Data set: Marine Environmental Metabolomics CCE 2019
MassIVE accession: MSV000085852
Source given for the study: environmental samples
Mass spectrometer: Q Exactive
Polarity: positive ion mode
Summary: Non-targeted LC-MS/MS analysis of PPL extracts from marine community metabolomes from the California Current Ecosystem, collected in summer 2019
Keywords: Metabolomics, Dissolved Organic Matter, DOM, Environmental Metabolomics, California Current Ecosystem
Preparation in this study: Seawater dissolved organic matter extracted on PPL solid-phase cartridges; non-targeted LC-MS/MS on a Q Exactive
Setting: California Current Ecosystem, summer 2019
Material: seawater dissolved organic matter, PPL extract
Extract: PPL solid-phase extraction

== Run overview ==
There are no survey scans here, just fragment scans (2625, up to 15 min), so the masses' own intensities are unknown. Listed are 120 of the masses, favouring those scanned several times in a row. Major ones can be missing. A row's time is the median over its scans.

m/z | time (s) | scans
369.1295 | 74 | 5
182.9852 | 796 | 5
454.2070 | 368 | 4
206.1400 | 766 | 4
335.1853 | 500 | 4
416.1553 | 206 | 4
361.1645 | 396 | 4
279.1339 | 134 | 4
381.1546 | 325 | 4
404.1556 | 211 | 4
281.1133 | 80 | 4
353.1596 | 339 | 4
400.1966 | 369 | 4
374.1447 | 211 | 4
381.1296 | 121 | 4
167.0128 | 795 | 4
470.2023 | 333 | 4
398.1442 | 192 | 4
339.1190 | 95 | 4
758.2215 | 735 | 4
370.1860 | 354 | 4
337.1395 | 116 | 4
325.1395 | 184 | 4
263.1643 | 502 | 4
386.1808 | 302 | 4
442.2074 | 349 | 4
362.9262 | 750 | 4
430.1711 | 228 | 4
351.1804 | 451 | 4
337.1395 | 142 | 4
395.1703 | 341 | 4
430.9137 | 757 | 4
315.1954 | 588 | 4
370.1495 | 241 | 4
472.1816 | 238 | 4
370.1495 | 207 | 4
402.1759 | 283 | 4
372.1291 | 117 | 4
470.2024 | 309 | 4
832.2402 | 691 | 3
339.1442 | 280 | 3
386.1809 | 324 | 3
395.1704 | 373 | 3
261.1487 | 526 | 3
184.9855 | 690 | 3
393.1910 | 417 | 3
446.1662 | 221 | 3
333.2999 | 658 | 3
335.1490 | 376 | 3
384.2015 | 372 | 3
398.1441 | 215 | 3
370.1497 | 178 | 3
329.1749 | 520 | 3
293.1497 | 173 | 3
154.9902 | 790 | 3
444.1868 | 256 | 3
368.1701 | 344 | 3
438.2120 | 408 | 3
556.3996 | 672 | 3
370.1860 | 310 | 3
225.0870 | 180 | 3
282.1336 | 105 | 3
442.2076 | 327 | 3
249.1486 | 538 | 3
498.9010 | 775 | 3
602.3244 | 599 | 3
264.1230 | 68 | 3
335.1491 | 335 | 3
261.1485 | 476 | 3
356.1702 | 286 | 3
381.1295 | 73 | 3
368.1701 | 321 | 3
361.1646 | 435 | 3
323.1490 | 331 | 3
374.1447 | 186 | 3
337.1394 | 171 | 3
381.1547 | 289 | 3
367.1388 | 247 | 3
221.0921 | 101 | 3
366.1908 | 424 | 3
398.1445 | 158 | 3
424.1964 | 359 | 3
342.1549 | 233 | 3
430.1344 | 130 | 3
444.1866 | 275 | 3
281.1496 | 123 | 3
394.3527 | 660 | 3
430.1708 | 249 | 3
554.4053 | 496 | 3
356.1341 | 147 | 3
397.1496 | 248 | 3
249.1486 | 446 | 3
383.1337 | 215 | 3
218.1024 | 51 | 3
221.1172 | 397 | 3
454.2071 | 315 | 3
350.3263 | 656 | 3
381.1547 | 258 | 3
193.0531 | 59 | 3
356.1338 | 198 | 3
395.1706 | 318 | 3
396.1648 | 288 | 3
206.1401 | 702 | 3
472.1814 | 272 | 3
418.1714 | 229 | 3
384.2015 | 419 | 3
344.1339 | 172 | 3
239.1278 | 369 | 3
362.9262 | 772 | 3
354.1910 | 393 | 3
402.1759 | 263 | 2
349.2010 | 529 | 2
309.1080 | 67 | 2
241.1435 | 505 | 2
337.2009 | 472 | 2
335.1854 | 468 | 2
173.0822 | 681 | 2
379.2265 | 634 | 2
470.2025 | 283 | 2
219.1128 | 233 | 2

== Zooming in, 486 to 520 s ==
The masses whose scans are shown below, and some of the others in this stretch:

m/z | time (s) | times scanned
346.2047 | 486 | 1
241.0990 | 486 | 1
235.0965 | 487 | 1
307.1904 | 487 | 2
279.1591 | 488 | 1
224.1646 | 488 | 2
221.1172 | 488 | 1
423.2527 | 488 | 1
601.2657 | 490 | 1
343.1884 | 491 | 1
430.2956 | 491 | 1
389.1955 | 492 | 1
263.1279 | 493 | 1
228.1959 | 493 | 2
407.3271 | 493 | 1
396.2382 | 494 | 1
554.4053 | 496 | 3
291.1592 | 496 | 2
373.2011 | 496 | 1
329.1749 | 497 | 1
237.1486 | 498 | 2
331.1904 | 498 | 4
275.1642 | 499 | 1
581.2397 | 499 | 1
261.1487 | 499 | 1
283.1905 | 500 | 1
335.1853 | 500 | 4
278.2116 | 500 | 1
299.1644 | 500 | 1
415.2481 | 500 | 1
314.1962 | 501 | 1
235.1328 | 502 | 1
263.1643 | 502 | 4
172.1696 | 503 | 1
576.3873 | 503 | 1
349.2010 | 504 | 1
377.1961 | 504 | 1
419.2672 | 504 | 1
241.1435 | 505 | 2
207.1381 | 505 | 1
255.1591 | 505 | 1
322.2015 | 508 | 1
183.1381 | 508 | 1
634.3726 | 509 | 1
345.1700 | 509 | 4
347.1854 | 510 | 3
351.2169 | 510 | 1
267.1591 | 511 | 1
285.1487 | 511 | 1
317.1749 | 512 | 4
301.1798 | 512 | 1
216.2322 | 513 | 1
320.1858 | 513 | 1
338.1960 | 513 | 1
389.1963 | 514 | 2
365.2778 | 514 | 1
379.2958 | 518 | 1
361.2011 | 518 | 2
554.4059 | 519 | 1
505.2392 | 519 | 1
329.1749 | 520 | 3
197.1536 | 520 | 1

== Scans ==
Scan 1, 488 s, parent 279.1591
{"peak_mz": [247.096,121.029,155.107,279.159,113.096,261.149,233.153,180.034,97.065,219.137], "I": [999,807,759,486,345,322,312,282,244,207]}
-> Likely formula C16H22O4 ([M+H]+, ion C16H23O4+). Estimated probability 0.84.
Peak assignments: 97.065 = C6H9O+ (C10H14O3 lost); 113.096 = C7H13O+ (C9H10O3 lost); 121.029 = C7H5O2+ (C9H18O2 lost); 155.107 = C9H15O2+ (C7H8O2 lost); 219.137 = C14H19O2+ (C2H4O2 lost); 233.153 = C15H21O2+ (CH2O2 lost); 261.149 = C16H21O3+ (H2O lost); 279.159 = C16H23O4+ precursor

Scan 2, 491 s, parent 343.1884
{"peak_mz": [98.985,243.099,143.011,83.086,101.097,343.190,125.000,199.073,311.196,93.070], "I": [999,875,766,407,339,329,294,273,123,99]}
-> Tentatively bis(2-butoxyethyl) 2-hydroxyethyl phosphate, CCCCOCCOP(=O)(OCCO)OCCOCCCC (C14H31O7P, [M+H]+). Estimated probability 0.60.
Chance of each structure for C14H31O7P [M+H]+: 0.60 bis(2-butoxyethyl) 2-hydroxyethyl phosphate, CCCCOCCOP(=O)(OCCO)OCCOCCCC; 0.05 CCCCOCCOCCOP(=O)(O)OCCOCCCC (in silico); 0.35 none of these
Peak assignments: 83.086 = C6H11+; 93.070 = C7H9+; 98.985 = H4O4P+; 101.097 = C6H13O+; 125.000 = C2H6O4P+; 143.011 = C2H8O5P+; 199.073 = C6H16O5P+ (C8H16O2 lost); 243.099 = C8H20O6P+ (C6H12O lost); 343.190 = C14H32O7P+ precursor

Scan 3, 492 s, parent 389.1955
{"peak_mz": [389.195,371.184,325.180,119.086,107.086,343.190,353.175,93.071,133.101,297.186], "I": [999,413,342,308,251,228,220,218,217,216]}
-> The ion is C22H29O6+. Estimated probability 1.00.
Peak assignments: 93.071 = C7H9+; 107.086 = C8H11+; 119.086 = C9H11+; 297.186 = C20H25O2+ (C2H4O4 lost); 325.180 = C21H25O3+ (CH2O2 + H2O lost); 343.190 = C21H27O4+ (CH2O2 lost); 353.175 = C22H25O4+ (2 H2O lost); 389.195 = C22H29O6+ precursor

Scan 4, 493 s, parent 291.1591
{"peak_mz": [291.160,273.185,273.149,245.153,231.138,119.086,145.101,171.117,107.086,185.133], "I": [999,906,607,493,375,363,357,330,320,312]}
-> The ion is C17H23O4+. Estimated probability 1.00.
Peak assignments: 107.086 = C8H11+ (C9H12O4 lost); 119.086 = C9H11+ (C8H12O4 lost); 171.117 = C13H15+ (C4H8O4 lost); 185.133 = C14H17+ (C3H6O4 lost); 231.138 = C15H19O2+ (C2H4O2 lost); 245.153 = C16H21O2+ (CH2O2 lost); 273.149 = C17H21O3+ (H2O lost); 291.160 = C17H23O4+ precursor

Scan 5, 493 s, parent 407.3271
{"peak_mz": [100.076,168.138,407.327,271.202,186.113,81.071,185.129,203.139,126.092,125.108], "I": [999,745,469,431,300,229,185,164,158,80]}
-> Likely formula C24H42N2O3 ([M+H]+, ion C24H43N2O3+). Estimated probability 0.81.
Peak assignments: 81.071 = C6H9+; 100.076 = C5H10NO+; 125.108 = C7H13N2+; 126.092 = C7H12NO+; 168.138 = C10H18NO+; 185.129 = C9H17N2O2+; 186.113 = C9H16NO3+; 203.139 = C9H19N2O3+; 271.202 = C14H27N2O3+ (C10H16 lost); 407.327 = C24H43N2O3+ precursor

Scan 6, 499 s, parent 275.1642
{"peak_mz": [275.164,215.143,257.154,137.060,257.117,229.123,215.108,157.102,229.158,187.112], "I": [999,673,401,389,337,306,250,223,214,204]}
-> The ion is C17H23O3+. Estimated probability 1.00.
Peak assignments: 137.060 = C8H9O2+ (C9H14O lost); 187.112 = C13H15O+ (C4H8O2 lost); 215.108 = C14H15O2+ (C3H8O lost); 215.143 = C15H19O+ (C2H4O2 lost); 229.123 = C15H17O2+ (C2H6O lost); 229.158 = C16H21O+ (CH2O2 lost); 257.154 = C17H21O2+ (H2O lost); 275.164 = C17H23O3+ precursor

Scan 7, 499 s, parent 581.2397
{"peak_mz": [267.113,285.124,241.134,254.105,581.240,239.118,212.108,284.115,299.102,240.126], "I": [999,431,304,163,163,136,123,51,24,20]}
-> Best ion formula, uncertain: C33H33N4O6+. Estimated probability 0.86.
Peak assignments: 212.108 = C14H14NO+; 239.118 = C15H15N2O+; 241.134 = C15H17N2O+; 254.105 = C15H14N2O2+•; 267.113 = C16H15N2O2+; 285.124 = C16H17N2O3+; 581.240 = C33H33N4O6+ precursor

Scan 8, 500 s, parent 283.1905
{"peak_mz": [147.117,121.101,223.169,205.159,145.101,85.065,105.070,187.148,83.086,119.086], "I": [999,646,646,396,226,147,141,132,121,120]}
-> Likely formula C16H26O4 ([M+H]+, ion C16H27O4+). Estimated probability 0.90.
Peak assignments: 83.086 = C6H11+; 85.065 = C5H9O+ (C11H18O3 lost); 105.070 = C8H9+ (C8H18O4 lost); 119.086 = C9H11+ (C7H16O4 lost); 121.101 = C9H13+ (C7H14O4 lost); 147.117 = C11H15+ (C5H12O4 lost); 187.148 = C14H19+; 205.159 = C14H21O+ (C2H6O3 lost); 223.169 = C14H23O2+ (C2H4O2 lost)

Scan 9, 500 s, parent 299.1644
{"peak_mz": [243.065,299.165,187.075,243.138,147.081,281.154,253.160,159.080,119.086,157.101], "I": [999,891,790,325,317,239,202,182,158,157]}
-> The ion is C19H23O3+. May be an in-source fragment. Estimated probability 0.94.
Peak assignments: 119.086 = C9H11+ (C10H12O3 lost); 147.081 = C10H11O+ (C9H12O2 lost); 159.080 = C11H11O+ (C8H12O2 lost); 187.075 = C12H11O2+ (C7H12O lost); 243.138 = C16H19O2+ (C3H4O lost); 253.160 = C18H21O+ (CH2O2 lost); 281.154 = C19H21O2+ (H2O lost); 299.165 = C19H23O3+ precursor

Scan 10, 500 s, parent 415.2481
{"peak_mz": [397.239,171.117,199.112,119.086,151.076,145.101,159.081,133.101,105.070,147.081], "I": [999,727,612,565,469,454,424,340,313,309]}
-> The ion is C25H35O5+. Estimated probability 1.00.
Peak assignments: 105.070 = C8H9+; 119.086 = C9H11+; 147.081 = C10H11O+; 151.076 = C9H11O2+; 159.081 = C11H11O+; 171.117 = C13H15+; 199.112 = C14H15O+; 397.239 = C25H33O4+ (H2O lost)

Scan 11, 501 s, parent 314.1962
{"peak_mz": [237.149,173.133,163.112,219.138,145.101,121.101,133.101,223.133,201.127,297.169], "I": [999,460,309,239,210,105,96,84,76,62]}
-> The ion is C16H28NO5+. Estimated probability 1.00.
Peak assignments: 121.101 = C9H13+ (C7H15NO5 lost); 163.112 = C11H15O+ (C5H13NO4 lost); 173.133 = C13H17+; 201.127 = C14H17O+; 219.138 = C14H19O2+; 223.133 = C13H19O3+ (C3H9NO2 lost); 237.149 = C14H21O3+ (C2H7NO2 lost)

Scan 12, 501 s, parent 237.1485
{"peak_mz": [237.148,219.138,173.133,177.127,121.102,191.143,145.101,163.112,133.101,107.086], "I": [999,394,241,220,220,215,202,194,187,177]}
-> Level 3: related to the [M+H-H2O]+ ion of Walleminone, C=C1CC(O)C(O)C(C)C(=O)CC2C1CC2(C)C, with +O -CH2 (+1.9793 Da). (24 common, 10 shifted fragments) Ion formula C14H21O3+. The link is tentative.
Peak assignments: 107.086 = C8H11+ (C6H10O3 lost); 121.102 = C9H13+ (C5H8O3 lost); 163.112 = C11H15O+ (C3H6O2 lost); 173.133 = C13H17+ (CH2O2 + H2O lost); 177.127 = C12H17O+ (C2H4O2 lost); 191.143 = C13H19O+ (CH2O2 lost); 219.138 = C14H19O2+ (H2O lost); 237.148 = C14H21O3+ precursor

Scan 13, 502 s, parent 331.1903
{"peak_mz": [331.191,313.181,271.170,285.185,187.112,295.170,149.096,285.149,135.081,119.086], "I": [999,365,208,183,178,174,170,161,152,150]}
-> The ion is C20H27O4+. Estimated probability 1.00.
Peak assignments: 119.086 = C9H11+; 135.081 = C9H11O+ (C11H16O3 lost); 149.096 = C10H13O+ (C10H14O3 lost); 187.112 = C13H15O+ (C7H12O3 lost); 271.170 = C18H23O2+ (C2H4O2 lost); 285.149 = C18H21O3+ (C2H6O lost); 285.185 = C19H25O2+ (CH2O2 lost); 295.170 = C20H23O2+ (2 H2O lost); 313.181 = C20H25O3+ (H2O lost); 331.191 = C20H27O4+ precursor

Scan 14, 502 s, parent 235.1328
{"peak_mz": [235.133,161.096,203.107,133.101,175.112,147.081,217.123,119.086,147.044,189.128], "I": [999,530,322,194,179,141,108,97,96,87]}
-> The ion is C14H19O3+. Estimated probability 1.00.
Peak assignments: 119.086 = C9H11+ (C5H8O3 lost); 147.044 = C9H7O2+ (C5H12O lost); 147.081 = C10H11O+ (C4H8O2 lost); 161.096 = C11H13O+ (C3H6O2 lost); 175.112 = C12H15O+ (C2H4O2 lost); 189.128 = C13H17O+ (CH2O2 lost); 203.107 = C13H15O2+ (CH4O lost); 217.123 = C14H17O2+ (H2O lost); 235.133 = C14H19O3+ precursor

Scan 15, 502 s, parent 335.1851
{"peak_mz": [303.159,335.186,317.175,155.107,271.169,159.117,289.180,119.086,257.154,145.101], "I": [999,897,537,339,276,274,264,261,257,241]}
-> The ion is C19H27O5+. Estimated probability 1.00.
Peak assignments: 119.086 = C9H11+; 155.107 = C9H15O2+ (C10H12O3 lost); 159.117 = C12H15+ (C7H12O5 lost); 257.154 = C17H21O2+ (C2H6O3 lost); 271.169 = C18H23O2+ (CH2O2 + H2O lost); 289.180 = C18H25O3+ (CH2O2 lost); 303.159 = C18H23O4+ (CH4O lost); 317.175 = C19H25O4+ (H2O lost); 335.186 = C19H27O5+ precursor

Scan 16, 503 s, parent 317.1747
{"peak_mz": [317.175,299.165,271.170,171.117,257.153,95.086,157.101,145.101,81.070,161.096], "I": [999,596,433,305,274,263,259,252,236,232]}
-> The ion is C19H25O4+. Estimated probability 1.00.
Peak assignments: 81.070 = C6H9+; 95.086 = C7H11+; 161.096 = C11H13O+ (C8H12O3 lost); 171.117 = C13H15+ (C6H10O4 lost); 271.170 = C18H23O2+ (CH2O2 lost); 299.165 = C19H23O3+ (H2O lost); 317.175 = C19H25O4+ precursor

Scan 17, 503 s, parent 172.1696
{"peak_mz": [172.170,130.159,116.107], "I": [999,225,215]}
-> Likely formula C10H21NO ([M+H]+, ion C10H22NO+). Estimated probability 0.99. Likely class: Carboxylic acids and derivatives.
Chance of each structure for C10H21NO [M+H]+: 0.39 N,N-Dibutylacetamide, CCCCN(CCCC)C(C)=O; 0.61 none of these
Peak assignments: 116.107 = C6H14NO+ (C4H8 lost); 130.159 = C8H20N+ (C2H2O lost); 172.170 = C10H22NO+ precursor

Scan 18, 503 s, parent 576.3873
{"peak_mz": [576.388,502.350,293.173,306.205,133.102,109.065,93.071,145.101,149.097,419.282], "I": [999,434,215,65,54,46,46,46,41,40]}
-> Likely formula C31H55NO7 ([M+Na]+, ion C31H55NNaO7+). Estimated probability 0.84.
Peak assignments: 93.071 = C7H9+; 109.065 = C7H9O+; 149.097 = C10H13O+; 293.173 = C15H26NaO4+; 306.205 = C16H29NNaO3+; 502.350 = C28H49NNaO5+ (C3H6O2 lost); 576.388 = C31H55NNaO7+ precursor

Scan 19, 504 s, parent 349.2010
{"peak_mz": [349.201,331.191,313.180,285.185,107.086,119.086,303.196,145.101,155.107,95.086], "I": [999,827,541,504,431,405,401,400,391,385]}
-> The ion is C20H29O5+. Estimated probability 1.00.
Peak assignments: 95.086 = C7H11+; 107.086 = C8H11+; 119.086 = C9H11+; 155.107 = C9H15O2+ (C11H14O3 lost); 285.185 = C19H25O2+ (CH2O2 + H2O lost); 303.196 = C19H27O3+ (CH2O2 lost); 313.180 = C20H25O3+ (2 H2O lost); 331.191 = C20H27O4+ (H2O lost); 349.201 = C20H29O5+ precursor

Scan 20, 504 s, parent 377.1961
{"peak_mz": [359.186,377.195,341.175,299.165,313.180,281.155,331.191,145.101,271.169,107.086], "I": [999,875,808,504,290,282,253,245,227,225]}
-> Likely formula C21H28O6 ([M+H]+, ion C21H29O6+). Estimated probability 0.92. Likely class: Prenol lipids.
Peak assignments: 107.086 = C8H11+; 271.169 = C18H23O2+ (C3H6O4 lost); 281.155 = C19H21O2+; 299.165 = C19H23O3+ (C2H6O3 lost); 313.180 = C20H25O3+ (CH2O2 + H2O lost); 331.191 = C20H27O4+ (CH2O2 lost); 341.175 = C21H25O4+ (2 H2O lost); 359.186 = C21H27O5+ (H2O lost); 377.195 = C21H29O6+ precursor

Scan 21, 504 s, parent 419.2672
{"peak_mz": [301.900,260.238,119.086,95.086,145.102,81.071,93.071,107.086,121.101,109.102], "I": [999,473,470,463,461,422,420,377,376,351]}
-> Likely formula C20H39N2O5P ([M+H]+, ion C20H40N2O5P+). Estimated probability 0.85. Likely class: Organic phosphoric acids and derivatives. A better scan would help confirm this.
Chance of each structure for C20H39N2O5P [M+H]+: 0.14 CCCCCCCC=CC=CCCC=CC(O)C(N)COP(=O)(O)OCCN (in silico); 0.86 none of these
Peak assignments: 81.071 = C6H9+; 93.071 = C7H9+; 95.086 = C7H11+; 107.086 = C8H11+; 109.102 = C8H13+; 119.086 = C9H11+; 121.101 = C9H13+; 260.238 = C18H30N+

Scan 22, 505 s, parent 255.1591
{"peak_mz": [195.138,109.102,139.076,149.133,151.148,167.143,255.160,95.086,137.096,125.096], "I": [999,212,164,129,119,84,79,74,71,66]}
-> The ion is C14H23O4+. Estimated probability 0.99.
Peak assignments: 95.086 = C7H11+ (C7H12O4 lost); 109.102 = C8H13+ (C6H10O4 lost); 125.096 = C8H13O+ (C6H10O3 lost); 137.096 = C9H13O+ (C5H10O3 lost); 139.076 = C8H11O2+ (C6H12O2 lost); 149.133 = C11H17+ (C3H6O4 lost); 151.148 = C11H19+ (C3H4O4 lost); 167.143 = C11H19O+ (C3H4O3 lost); 195.138 = C12H19O2+ (C2H4O2 lost); 255.160 = C14H23O4+ precursor

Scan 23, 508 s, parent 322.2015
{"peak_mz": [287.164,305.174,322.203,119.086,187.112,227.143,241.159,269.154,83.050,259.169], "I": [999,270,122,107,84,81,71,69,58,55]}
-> Level 3: related to the [M+NH4]+ ion of Psilostachyin B, C=C1C(=O)OC2C1CCC(C)=C1CCC(=O)OC12C, with +C3H6 (+42.0470 Da). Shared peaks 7, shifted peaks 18. Likely C18H24O4, observed as [M+NH4]+. The formula is firmer than the structure.
Peak assignments: 119.086 = C9H11+; 187.112 = C13H15O+ (C5H13NO3 lost); 227.143 = C16H19O+; 241.159 = C17H21O+; 259.169 = C17H23O2+ (CH5NO2 lost); 269.154 = C18H21O2+ (2 H2O + NH3 lost); 287.164 = C18H23O3+ (H2O + NH3 lost); 305.174 = C18H25O4+ (NH3 lost); 322.203 = C18H28NO4+ precursor

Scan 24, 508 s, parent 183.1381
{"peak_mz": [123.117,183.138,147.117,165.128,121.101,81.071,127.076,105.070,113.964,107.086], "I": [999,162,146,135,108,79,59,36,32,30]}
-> The ion is C11H19O2+. Estimated probability 1.00.
Peak assignments: 81.071 = C6H9+ (C5H10O2 lost); 121.101 = C9H13+ (C2H6O2 lost); 123.117 = C9H15+ (C2H4O2 lost); 127.076 = C7H11O2+ (C4H8 lost); 147.117 = C11H15+ (2 H2O lost); 165.128 = C11H17O+ (H2O lost); 183.138 = C11H19O2+ precursor

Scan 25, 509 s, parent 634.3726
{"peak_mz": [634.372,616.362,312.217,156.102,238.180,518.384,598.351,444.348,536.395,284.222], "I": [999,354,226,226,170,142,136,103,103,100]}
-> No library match. Tentative formulas, best first: C31H57NO10P+, score 0.47. Losses from the precursor: H3PO4 to 536.395. Fragments with one fitting formula: 156.102 C8H14NO2+.

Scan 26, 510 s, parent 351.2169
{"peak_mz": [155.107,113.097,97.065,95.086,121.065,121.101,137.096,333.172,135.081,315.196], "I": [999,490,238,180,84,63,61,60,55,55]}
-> The ion is C20H31O5+. Estimated probability 0.99.
Peak assignments: 95.086 = C7H11+; 97.065 = C6H9O+; 113.097 = C7H13O+; 121.065 = C8H9O+; 121.101 = C9H13+; 135.081 = C9H11O+; 137.096 = C9H13O+; 155.107 = C9H15O2+ (C11H16O3 lost); 315.196 = C20H27O3+ (2 H2O lost)

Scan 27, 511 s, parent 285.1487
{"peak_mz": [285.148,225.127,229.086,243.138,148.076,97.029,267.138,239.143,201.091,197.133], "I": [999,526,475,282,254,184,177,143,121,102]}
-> The ion is C18H21O3+. Estimated probability 1.00.
Peak assignments: 97.029 = C5H5O2+ (C13H16O lost); 197.133 = C15H17+ (C3H4O3 lost); 201.091 = C13H13O2+ (C5H8O lost); 225.127 = C16H17O+ (C2H4O2 lost); 229.086 = C14H13O3+ (C4H8 lost); 239.143 = C17H19O+ (CH2O2 lost); 243.138 = C16H19O2+ (C2H2O lost); 267.138 = C18H19O2+ (H2O lost); 285.148 = C18H21O3+ precursor

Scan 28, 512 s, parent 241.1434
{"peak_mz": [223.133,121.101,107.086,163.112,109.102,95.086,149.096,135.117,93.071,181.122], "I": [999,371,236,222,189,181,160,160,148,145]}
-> The ion is C13H21O4+. Estimated probability 0.99.
Peak assignments: 93.071 = C7H9+ (C6H12O4 lost); 95.086 = C7H11+ (C6H10O4 lost); 107.086 = C8H11+ (C5H10O4 lost); 109.102 = C8H13+ (C5H8O4 lost); 121.101 = C9H13+ (C4H8O4 lost); 135.117 = C10H15+ (C3H6O4 lost); 149.096 = C10H13O+ (C3H8O3 lost); 163.112 = C11H15O+ (C2H6O3 lost); 181.122 = C11H17O2+ (C2H4O2 lost); 223.133 = C13H19O3+ (H2O lost)

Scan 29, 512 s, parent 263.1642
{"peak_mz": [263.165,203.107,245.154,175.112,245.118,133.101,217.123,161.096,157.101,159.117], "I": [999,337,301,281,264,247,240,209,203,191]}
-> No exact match. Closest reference: parthenolide, C=C1C(=O)OC2C1CCC(C)=CCCC1(C)OC21 ([M+H]+ 249.1485), shifted by +14.0157 (+CH2). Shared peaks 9, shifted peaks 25. Ion C16H23O3+, neutral C16H22O3. The scaffold is a hypothesis.
Peak assignments: 159.117 = C12H15+ (C4H8O3 lost); 161.096 = C11H13O+ (C5H10O2 lost); 175.112 = C12H15O+ (C4H8O2 lost); 203.107 = C13H15O2+ (C3H8O lost); 217.123 = C14H17O2+ (C2H6O lost); 245.154 = C16H21O2+ (H2O lost); 263.165 = C16H23O3+ precursor

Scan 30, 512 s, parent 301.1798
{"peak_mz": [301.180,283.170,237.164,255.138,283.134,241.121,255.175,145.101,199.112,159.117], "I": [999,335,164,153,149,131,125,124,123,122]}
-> The ion is C19H25O3+. Estimated probability 1.00.
Peak assignments: 159.117 = C12H15+ (C7H10O3 lost); 199.112 = C14H15O+ (C5H10O2 lost); 237.164 = C18H21+ (CH2O2 + H2O lost); 255.138 = C17H19O2+ (C2H6O lost); 255.175 = C18H23O+ (CH2O2 lost); 283.170 = C19H23O2+ (H2O lost); 301.180 = C19H25O3+ precursor

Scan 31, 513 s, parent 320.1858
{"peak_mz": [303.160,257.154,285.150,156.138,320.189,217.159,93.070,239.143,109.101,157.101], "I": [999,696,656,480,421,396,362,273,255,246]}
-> The ion is C18H26NO4+. Estimated probability 0.99.
Peak assignments: 93.070 = C7H9+; 109.101 = C8H13+; 156.138 = C9H18NO+ (C9H8O3 lost); 217.159 = C15H21O+ (C3H5NO3 lost); 239.143 = C17H19O+; 257.154 = C17H21O2+ (CH5NO2 lost); 285.150 = C18H21O3+ (H2O + NH3 lost); 303.160 = C18H23O4+ (NH3 lost); 320.189 = C18H26NO4+ precursor

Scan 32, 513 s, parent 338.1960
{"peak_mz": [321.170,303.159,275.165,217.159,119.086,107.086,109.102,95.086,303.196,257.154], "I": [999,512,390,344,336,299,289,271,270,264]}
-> Likely formula C18H24O5 ([M+NH4]+, ion C18H28NO5+). Estimated probability 0.99.
Peak assignments: 95.086 = C7H11+; 107.086 = C8H11+; 109.102 = C8H13+; 119.086 = C9H11+; 217.159 = C15H21O+ (C3H7NO4 lost); 257.154 = C17H21O2+; 275.165 = C17H23O3+ (CH5NO2 lost); 303.159 = C18H23O4+ (H2O + NH3 lost); 321.170 = C18H25O5+ (NH3 lost)

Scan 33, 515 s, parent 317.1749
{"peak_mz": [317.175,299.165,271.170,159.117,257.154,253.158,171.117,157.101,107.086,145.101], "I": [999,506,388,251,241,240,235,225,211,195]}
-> The ion is C19H25O4+. Estimated probability 1.00.
Peak assignments: 107.086 = C8H11+; 159.117 = C12H15+ (C7H10O4 lost); 171.117 = C13H15+ (C6H10O4 lost); 253.158 = C18H21O+ (CH2O2 + H2O lost); 257.154 = C17H21O2+ (C2H4O2 lost); 271.170 = C18H23O2+ (CH2O2 lost); 299.165 = C19H23O3+ (H2O lost); 317.175 = C19H25O4+ precursor

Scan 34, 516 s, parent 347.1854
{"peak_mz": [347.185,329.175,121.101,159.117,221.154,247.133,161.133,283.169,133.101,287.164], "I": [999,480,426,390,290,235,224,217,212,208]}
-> The ion is C20H27O5+. Estimated probability 1.00.
Peak assignments: 121.101 = C9H13+; 159.117 = C12H15+ (C8H12O5 lost); 161.133 = C12H17+ (C8H10O5 lost); 221.154 = C14H21O2+ (C6H6O3 lost); 247.133 = C15H19O3+ (C5H8O2 lost); 283.169 = C19H23O2+ (CH2O2 + H2O lost); 287.164 = C18H23O3+ (C2H4O2 lost); 329.175 = C20H25O4+ (H2O lost); 347.185 = C20H27O5+ precursor

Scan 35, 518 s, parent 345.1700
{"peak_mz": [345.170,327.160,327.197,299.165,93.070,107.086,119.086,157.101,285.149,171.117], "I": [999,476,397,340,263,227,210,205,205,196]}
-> The ion is C20H25O5+. Estimated probability 1.00.
Peak assignments: 93.070 = C7H9+; 107.086 = C8H11+; 119.086 = C9H11+; 171.117 = C13H15+ (C7H10O5 lost); 285.149 = C18H21O3+ (C2H4O2 lost); 299.165 = C19H23O3+ (CH2O2 lost); 327.160 = C20H23O4+ (H2O lost); 345.170 = C20H25O5+ precursor

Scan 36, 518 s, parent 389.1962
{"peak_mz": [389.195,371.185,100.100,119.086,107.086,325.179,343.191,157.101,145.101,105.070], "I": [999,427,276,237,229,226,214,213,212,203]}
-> The ion is C22H29O6+. Estimated probability 1.00.
Peak assignments: 105.070 = C8H9+; 107.086 = C8H11+; 119.086 = C9H11+; 343.191 = C21H27O4+ (CH2O2 lost); 371.185 = C22H27O5+ (H2O lost); 389.195 = C22H29O6+ precursor

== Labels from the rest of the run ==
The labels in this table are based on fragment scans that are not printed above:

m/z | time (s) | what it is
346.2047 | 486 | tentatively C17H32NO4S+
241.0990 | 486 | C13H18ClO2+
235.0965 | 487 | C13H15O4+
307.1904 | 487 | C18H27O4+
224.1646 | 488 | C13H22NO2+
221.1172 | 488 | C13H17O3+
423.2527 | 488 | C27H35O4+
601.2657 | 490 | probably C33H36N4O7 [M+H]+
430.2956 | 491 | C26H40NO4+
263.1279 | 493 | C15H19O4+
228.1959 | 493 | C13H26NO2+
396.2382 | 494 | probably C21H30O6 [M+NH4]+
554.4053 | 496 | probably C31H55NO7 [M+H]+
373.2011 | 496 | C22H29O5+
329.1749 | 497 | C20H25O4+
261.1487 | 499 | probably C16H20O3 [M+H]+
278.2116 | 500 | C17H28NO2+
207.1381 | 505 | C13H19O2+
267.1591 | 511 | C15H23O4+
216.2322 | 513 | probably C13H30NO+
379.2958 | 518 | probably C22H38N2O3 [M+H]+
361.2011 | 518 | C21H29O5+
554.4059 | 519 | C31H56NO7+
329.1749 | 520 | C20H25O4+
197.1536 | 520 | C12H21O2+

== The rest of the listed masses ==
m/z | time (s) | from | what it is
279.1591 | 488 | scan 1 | probably C16H22O4 [M+H]+
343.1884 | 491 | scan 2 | tentatively bis(2-butoxyethyl) 2-hydroxyethyl phosphate, C14H31O7P [M+H]+, usually a lab contaminant
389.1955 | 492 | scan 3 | C22H29O6+
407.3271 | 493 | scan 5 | probably C24H42N2O3 [M+H]+
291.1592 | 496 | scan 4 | C17H23O4+
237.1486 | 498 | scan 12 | C14H21O3+
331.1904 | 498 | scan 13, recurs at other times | C20H27O4+ (perhaps background, or a peak's tail)
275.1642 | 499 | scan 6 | C17H23O3+
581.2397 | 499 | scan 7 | tentatively C33H33N4O6+
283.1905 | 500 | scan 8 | probably C16H26O4 [M+H]+
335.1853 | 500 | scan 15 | C19H27O5+
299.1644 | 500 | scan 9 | probably C19H23O3+
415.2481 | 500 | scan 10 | C25H35O5+
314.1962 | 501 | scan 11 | C16H28NO5+
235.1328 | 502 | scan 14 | C14H19O3+
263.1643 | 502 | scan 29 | probably C16H22O3 [M+H]+
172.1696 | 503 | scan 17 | probably C10H21NO [M+H]+
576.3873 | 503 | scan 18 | probably C31H55NO7 [M+Na]+
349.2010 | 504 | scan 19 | C20H29O5+
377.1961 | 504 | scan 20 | probably C21H28O6 [M+H]+
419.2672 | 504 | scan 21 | probably C20H39N2O5P [M+H]+
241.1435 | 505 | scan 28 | C13H21O4+
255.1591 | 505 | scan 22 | C14H23O4+
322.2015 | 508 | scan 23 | probably C18H24O4 [M+NH4]+
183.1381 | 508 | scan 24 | C11H19O2+
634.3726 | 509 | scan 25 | unlabelled
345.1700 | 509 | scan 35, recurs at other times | C20H25O5+ (perhaps background, or a peak's tail)
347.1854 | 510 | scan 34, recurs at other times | C20H27O5+ (perhaps background, or a peak's tail)
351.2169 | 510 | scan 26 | C20H31O5+
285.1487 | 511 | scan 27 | C18H21O3+
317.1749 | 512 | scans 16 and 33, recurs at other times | C19H25O4+ (perhaps background, or a peak's tail)
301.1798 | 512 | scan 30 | C19H25O3+
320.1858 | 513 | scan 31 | C18H26NO4+
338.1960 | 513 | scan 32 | probably C18H24O5 [M+NH4]+
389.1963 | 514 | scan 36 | C22H29O6+
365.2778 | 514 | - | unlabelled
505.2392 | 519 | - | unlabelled